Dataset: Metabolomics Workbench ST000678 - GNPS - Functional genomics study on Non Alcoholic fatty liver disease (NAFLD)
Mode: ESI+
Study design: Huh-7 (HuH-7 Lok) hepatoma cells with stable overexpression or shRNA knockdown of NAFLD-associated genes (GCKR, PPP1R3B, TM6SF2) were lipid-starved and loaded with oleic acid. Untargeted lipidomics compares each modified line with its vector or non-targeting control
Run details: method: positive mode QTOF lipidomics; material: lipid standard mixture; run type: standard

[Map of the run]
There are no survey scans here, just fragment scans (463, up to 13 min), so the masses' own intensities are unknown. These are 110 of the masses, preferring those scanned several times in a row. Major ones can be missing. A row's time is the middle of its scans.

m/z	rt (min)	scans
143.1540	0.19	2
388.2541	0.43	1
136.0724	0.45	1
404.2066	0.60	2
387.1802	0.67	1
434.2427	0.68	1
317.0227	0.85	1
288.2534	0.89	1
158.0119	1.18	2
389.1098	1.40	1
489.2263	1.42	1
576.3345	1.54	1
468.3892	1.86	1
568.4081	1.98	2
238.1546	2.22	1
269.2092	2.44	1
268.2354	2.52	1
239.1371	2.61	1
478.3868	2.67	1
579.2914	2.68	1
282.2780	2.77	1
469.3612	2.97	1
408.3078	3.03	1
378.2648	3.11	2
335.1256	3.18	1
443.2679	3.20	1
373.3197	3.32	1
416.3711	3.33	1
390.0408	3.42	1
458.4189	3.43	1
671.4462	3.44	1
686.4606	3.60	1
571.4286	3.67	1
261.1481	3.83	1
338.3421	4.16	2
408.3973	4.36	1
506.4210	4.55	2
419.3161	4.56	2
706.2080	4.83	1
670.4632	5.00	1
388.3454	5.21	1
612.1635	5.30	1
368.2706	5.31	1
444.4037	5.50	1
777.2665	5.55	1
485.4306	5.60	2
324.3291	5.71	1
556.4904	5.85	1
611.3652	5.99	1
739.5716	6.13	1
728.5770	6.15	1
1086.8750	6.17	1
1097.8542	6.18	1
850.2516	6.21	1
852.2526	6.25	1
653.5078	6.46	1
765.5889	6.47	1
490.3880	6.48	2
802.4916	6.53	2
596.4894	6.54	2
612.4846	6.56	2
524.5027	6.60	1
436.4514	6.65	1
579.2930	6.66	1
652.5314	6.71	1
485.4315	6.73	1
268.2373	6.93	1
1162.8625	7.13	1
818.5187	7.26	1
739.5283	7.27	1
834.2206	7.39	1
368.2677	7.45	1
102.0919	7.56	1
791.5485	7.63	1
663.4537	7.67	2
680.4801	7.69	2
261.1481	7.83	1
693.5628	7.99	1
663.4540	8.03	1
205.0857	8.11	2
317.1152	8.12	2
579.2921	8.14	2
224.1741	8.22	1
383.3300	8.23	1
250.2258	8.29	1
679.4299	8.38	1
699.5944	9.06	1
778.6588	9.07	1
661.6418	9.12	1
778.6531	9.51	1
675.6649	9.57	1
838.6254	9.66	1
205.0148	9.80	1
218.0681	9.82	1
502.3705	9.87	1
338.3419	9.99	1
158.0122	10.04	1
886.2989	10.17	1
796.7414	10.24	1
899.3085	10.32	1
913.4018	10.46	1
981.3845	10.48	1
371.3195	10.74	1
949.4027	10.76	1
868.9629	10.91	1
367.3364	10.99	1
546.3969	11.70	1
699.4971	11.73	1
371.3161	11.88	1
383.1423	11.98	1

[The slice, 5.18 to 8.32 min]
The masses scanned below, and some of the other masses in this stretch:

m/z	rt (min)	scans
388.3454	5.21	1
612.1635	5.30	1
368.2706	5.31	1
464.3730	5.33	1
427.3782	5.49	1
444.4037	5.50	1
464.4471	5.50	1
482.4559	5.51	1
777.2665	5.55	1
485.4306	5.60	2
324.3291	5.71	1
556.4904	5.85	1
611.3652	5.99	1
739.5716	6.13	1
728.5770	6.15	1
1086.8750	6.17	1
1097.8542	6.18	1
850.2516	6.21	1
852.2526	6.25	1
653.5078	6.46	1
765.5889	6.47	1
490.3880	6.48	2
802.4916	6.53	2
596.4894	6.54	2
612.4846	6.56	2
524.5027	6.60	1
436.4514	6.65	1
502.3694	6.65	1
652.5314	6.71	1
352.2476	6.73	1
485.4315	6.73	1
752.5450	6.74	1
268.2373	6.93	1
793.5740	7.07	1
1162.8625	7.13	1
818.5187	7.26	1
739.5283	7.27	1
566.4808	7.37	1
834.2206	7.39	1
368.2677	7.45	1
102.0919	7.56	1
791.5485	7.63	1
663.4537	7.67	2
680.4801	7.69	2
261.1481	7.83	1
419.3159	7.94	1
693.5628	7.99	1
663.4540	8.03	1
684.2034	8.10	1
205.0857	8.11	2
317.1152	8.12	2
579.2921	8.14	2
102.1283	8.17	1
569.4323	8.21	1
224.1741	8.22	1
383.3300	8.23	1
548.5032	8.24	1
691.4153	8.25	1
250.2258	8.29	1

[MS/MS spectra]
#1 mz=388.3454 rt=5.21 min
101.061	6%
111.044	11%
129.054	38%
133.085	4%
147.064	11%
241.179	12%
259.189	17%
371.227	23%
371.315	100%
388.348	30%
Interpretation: [M+NH4]+ of C22H42O4, probably Di(2-ethylhexyl) adipate, CCCCC(CC)COC(=O)CCCCC(=O)OCC(CC)CCCC. Estimated probability 0.84. Likely class: Fatty Acyls.
Peak assignments: 101.061 C5H9O2+ | 111.044 C6H7O2+ | 129.054 C6H9O3+ | 147.064 C6H11O4+ | 259.189 C14H27O4+ from *OC(=O)CCCCC(=O)OCC(CC)CCCC | 371.315 C22H43O4+ (NH3 lost)
Chance of each structure for C22H42O4 [M+NH4]+: 84% Di(2-ethylhexyl) adipate, CCCCC(CC)COC(=O)CCCCC(=O)OCC(CC)CCCC | 7% Dioctyl adipate, CCCCCCCCOC(=O)CCCCC(=O)OCCCCCCCC | 9% something else

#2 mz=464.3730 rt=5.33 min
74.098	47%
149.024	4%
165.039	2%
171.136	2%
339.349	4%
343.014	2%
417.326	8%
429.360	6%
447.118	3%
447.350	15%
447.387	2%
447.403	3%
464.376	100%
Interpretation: Ion formula probably C28H50NO4+.

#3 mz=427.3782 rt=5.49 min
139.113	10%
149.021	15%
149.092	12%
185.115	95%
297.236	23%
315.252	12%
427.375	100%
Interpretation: Likely formula C26H50O4 ([M+H]+, ion C26H51O4+). Estimated probability 0.97. Likely class: Fatty Acyls.
Peak assignments: 139.113 C9H15O+ | 185.115 C10H17O3+ | 315.252 C18H35O4+ | 427.375 C26H51O4+ (precursor)

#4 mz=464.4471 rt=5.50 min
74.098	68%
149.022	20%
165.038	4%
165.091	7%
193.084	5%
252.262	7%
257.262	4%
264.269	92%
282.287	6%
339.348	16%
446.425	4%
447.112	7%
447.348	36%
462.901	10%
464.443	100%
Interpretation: The ion is C30H58NO2+. Another ion of the same compound would help confirm this. Estimated probability 0.98.
Peak assignments: 74.098 C4H12N+ | 165.091 C10H13O2+ | 264.269 C18H34N+ | 464.443 C30H58NO2+ (precursor)

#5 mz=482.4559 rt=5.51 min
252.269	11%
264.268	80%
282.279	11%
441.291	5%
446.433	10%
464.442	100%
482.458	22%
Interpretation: Lipid: Cer 18:1;O2/12:0 (C30H59NO3, [M+H]+).
Peak assignments: 252.269 C17H34N+ | 264.268 C18H34N+ | 282.279 C18H36NO+ | 446.433 C30H56NO+ (2 H2O lost) | 464.442 C30H58NO2+ (H2O lost) | 482.458 C30H60NO3+ (precursor)

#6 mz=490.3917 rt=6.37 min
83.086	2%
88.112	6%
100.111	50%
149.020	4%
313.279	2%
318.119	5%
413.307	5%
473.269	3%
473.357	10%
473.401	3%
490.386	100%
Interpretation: By mass alone: 100.111 C6H14N+, 88.112 C5H14N+.

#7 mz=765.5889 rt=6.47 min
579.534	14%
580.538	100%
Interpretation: Probably SM 37:2;O2, C42H83N2O6P, as [M+Na]+. Another ion of the same compound would help confirm this. Estimated probability 0.78.
Peak assignments: 580.538 C38H71NNaO+

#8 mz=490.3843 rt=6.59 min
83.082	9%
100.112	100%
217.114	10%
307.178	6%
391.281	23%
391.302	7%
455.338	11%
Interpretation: Likely formula C30H51NO4 ([M+H]+, ion C30H52NO4+). Estimated probability 0.83.
Peak assignments: 100.112 C6H14N+ | 391.281 C24H39O4+ (C6H13N lost) | 391.302 C28H39O+

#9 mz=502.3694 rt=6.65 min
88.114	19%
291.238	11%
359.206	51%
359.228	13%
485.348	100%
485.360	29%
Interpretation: Candidate ion formulas, none certain: C27H52NO7+ 0.09.

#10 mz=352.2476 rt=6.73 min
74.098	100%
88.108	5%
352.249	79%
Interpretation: The ion is C20H34NO4+. A better scan would help confirm this.

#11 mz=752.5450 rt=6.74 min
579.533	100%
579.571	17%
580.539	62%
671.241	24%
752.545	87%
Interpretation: Candidate ion formulas, none certain: C39H79NO10P+ 0.14.

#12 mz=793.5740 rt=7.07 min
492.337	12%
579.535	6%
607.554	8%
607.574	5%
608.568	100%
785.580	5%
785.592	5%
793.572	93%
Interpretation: Ion formula probably C44H83NaO8P+. Another ion of the same compound would help confirm this. Estimated probability 0.69.
Peak assignments: 607.574 C41H76NaO+ | 793.572 C44H83NaO8P+ (precursor)

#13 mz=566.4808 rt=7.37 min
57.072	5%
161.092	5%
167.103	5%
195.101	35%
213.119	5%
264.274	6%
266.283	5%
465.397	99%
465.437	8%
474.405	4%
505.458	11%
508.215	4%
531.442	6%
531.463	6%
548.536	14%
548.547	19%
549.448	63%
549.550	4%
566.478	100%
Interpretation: Candidate ion formulas, none certain: C34H64NO5+ 0.16.

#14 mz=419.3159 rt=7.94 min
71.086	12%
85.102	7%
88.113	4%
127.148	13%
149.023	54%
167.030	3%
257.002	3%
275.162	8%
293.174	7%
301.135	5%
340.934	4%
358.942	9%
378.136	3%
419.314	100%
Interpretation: Likely Diisononyl phthalate, CC(C)CCCCCCOC(=O)c1ccccc1C(=O)OCCCCCCC(C)C or a close isomer (C26H42O4, [M+H]+). Estimated probability 0.74.
Peak assignments: 71.086 C5H11+ | 85.102 C6H13+ | 127.148 C9H19+ | 149.023 C8H5O3+ | 275.162 C17H23O3+ | 293.174 C17H25O4+ | 419.314 C26H43O4+ (precursor)

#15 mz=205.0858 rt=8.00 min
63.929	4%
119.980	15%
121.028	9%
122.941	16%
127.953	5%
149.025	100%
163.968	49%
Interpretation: Ion formula probably C12H13O3+. A better scan would help confirm this.

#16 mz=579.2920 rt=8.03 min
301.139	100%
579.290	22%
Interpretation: Ion formula probably C32H44NaO8+. A better scan would help confirm this. Estimated probability 0.74.
Peak assignments: 301.139 C16H22NaO4+ | 579.290 C32H44NaO8+ (precursor)

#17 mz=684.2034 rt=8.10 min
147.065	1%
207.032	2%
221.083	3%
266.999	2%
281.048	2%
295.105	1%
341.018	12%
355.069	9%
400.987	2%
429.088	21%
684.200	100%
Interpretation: Reads as siloxane background ion. Estimated probability 0.95.

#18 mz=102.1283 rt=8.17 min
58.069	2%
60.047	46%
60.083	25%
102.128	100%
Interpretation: Ion formula probably C6H16N+.

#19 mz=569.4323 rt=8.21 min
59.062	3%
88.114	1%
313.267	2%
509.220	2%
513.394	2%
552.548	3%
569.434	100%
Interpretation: The ion is C35H62KO3+. Another ion of the same compound would help confirm this.

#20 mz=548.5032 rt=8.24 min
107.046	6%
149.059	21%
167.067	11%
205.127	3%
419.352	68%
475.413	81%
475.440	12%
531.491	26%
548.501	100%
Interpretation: Likely Irganox 1076, CCCCCCCCCCCCCCCCCCOC(=O)CCc1cc(C(C)(C)C)c(O)c(C(C)(C)C)c1 or a close isomer (C35H62O3, [M+NH4]+). Estimated probability 0.75. Likely class: Fatty Acyls.
Peak assignments: 149.059 C9H9O2+ | 419.352 C27H47O3+ | 475.413 C31H55O3+ (C4H11N lost) | 548.501 C35H66NO3+ (precursor)

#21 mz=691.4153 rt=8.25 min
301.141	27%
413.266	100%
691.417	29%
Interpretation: Ion formula probably C40H60NaO8+. A better scan would help confirm this. Estimated probability 0.69.
Chance of each structure for C40H60O8 [M+Na]+: 11% CCC(C)C(=O)c1c(O)c(CC=C(C)C)c(O)c(C(CCCCC(C)C)c2c(O)c(CC=C(C)C)c(O)c(C(O)C(C)CC)c2O)c1O (in silico) | 89% something else

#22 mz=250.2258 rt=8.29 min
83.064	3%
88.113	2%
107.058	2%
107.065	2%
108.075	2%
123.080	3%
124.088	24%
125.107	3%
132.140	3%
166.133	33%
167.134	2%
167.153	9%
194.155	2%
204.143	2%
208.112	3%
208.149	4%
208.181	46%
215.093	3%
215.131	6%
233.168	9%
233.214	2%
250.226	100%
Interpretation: Likely formula C15H27N3 ([M+H]+, ion C15H28N3+). Estimated probability 0.71.
Peak assignments: 88.113 C5H14N+ | 124.088 C6H10N3+ | 125.107 C7H13N2+ | 166.133 C9H16N3+ (C6H12 lost) | 167.153 C10H19N2+ (C5H9N lost) | 208.181 C12H22N3+ (C3H6 lost) | 250.226 C15H28N3+ (precursor)

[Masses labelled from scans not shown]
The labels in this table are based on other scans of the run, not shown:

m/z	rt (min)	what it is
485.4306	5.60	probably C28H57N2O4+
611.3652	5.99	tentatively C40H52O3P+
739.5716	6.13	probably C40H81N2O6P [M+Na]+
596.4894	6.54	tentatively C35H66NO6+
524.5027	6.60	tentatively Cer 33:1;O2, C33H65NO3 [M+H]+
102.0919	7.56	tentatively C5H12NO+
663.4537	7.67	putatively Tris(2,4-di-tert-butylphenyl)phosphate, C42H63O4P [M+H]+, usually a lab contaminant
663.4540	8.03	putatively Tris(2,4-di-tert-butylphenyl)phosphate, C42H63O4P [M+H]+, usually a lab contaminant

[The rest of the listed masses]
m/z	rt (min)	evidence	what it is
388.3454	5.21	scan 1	likely Di(2-ethylhexyl) adipate, C22H42O4 [M+NH4]+, usually a lab contaminant
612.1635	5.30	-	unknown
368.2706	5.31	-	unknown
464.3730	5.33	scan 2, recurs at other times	tentatively C28H50NO4+ (perhaps background, or a peak's tail)
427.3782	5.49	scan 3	probably C26H50O4 [M+H]+
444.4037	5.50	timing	probably [M+NH4]+ of the molecule that gives 427.3782 (C26H50O4)
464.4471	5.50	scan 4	probably C30H58NO2+
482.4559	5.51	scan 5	Cer 18:1;O2/12:0, C30H59NO3 [M+H]+
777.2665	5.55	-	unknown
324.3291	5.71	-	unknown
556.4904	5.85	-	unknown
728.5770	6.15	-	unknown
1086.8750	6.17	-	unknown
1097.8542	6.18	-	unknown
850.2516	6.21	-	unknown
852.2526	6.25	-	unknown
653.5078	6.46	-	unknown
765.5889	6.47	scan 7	likely SM 37:2;O2, C42H83N2O6P [M+Na]+
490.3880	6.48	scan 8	probably C30H51NO4 [M+H]+
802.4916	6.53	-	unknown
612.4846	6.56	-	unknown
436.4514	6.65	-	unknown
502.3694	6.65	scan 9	unknown
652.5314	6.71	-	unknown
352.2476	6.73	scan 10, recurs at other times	probably C20H34NO4+ (perhaps background, or a peak's tail)
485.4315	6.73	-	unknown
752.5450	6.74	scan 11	unknown
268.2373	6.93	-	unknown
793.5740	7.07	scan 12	tentatively C44H83NaO8P+
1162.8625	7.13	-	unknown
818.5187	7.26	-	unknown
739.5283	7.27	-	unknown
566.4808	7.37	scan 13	unknown
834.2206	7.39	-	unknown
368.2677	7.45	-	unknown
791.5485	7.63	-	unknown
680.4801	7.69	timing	probably [M+NH4]+ of the molecule that gives 663.4537 (putatively Tris(2,4-di-tert-butylphenyl)phosphate), usually a lab contaminant
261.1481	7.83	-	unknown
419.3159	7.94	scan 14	likely Diisononyl phthalate or an isomer, C26H42O4 [M+H]+, usually a lab contaminant
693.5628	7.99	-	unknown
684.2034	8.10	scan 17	probably a siloxane background ion
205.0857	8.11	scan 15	tentatively C12H13O3+
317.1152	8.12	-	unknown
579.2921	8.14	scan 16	tentatively C32H44NaO8+
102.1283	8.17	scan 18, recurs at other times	tentatively C6H16N+ (perhaps background, or a peak's tail)
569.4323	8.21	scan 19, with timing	probably [M+K]+ of the molecule that gives 548.5032 (likely Irganox 1076 or an isomer), usually a lab contaminant
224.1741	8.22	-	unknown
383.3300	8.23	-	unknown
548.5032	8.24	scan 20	likely Irganox 1076 or an isomer, C35H62O3 [M+NH4]+, usually a lab contaminant
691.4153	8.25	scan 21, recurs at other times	tentatively C40H60NaO8+ (perhaps background, or a peak's tail)
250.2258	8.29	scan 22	probably C15H27N3 [M+H]+

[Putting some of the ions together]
- At 5.49 min, 2 masses probably come from one molecule, C26H50O4: 427.3782 [M+H]+ and 444.4037 [M+NH4]+.
- At 7.67 min, 2 masses probably come from one molecule, putatively Tris(2,4-di-tert-butylphenyl)phosphate (C42H63O4P), usually a lab contaminant: 663.4537 [M+H]+ and 680.4801 [M+NH4]+.
- At 8.24 min, 2 masses probably come from one molecule, likely Irganox 1076 or an isomer (C35H62O3), usually a lab contaminant: 548.5032 [M+NH4]+ and 569.4323 [M+K]+.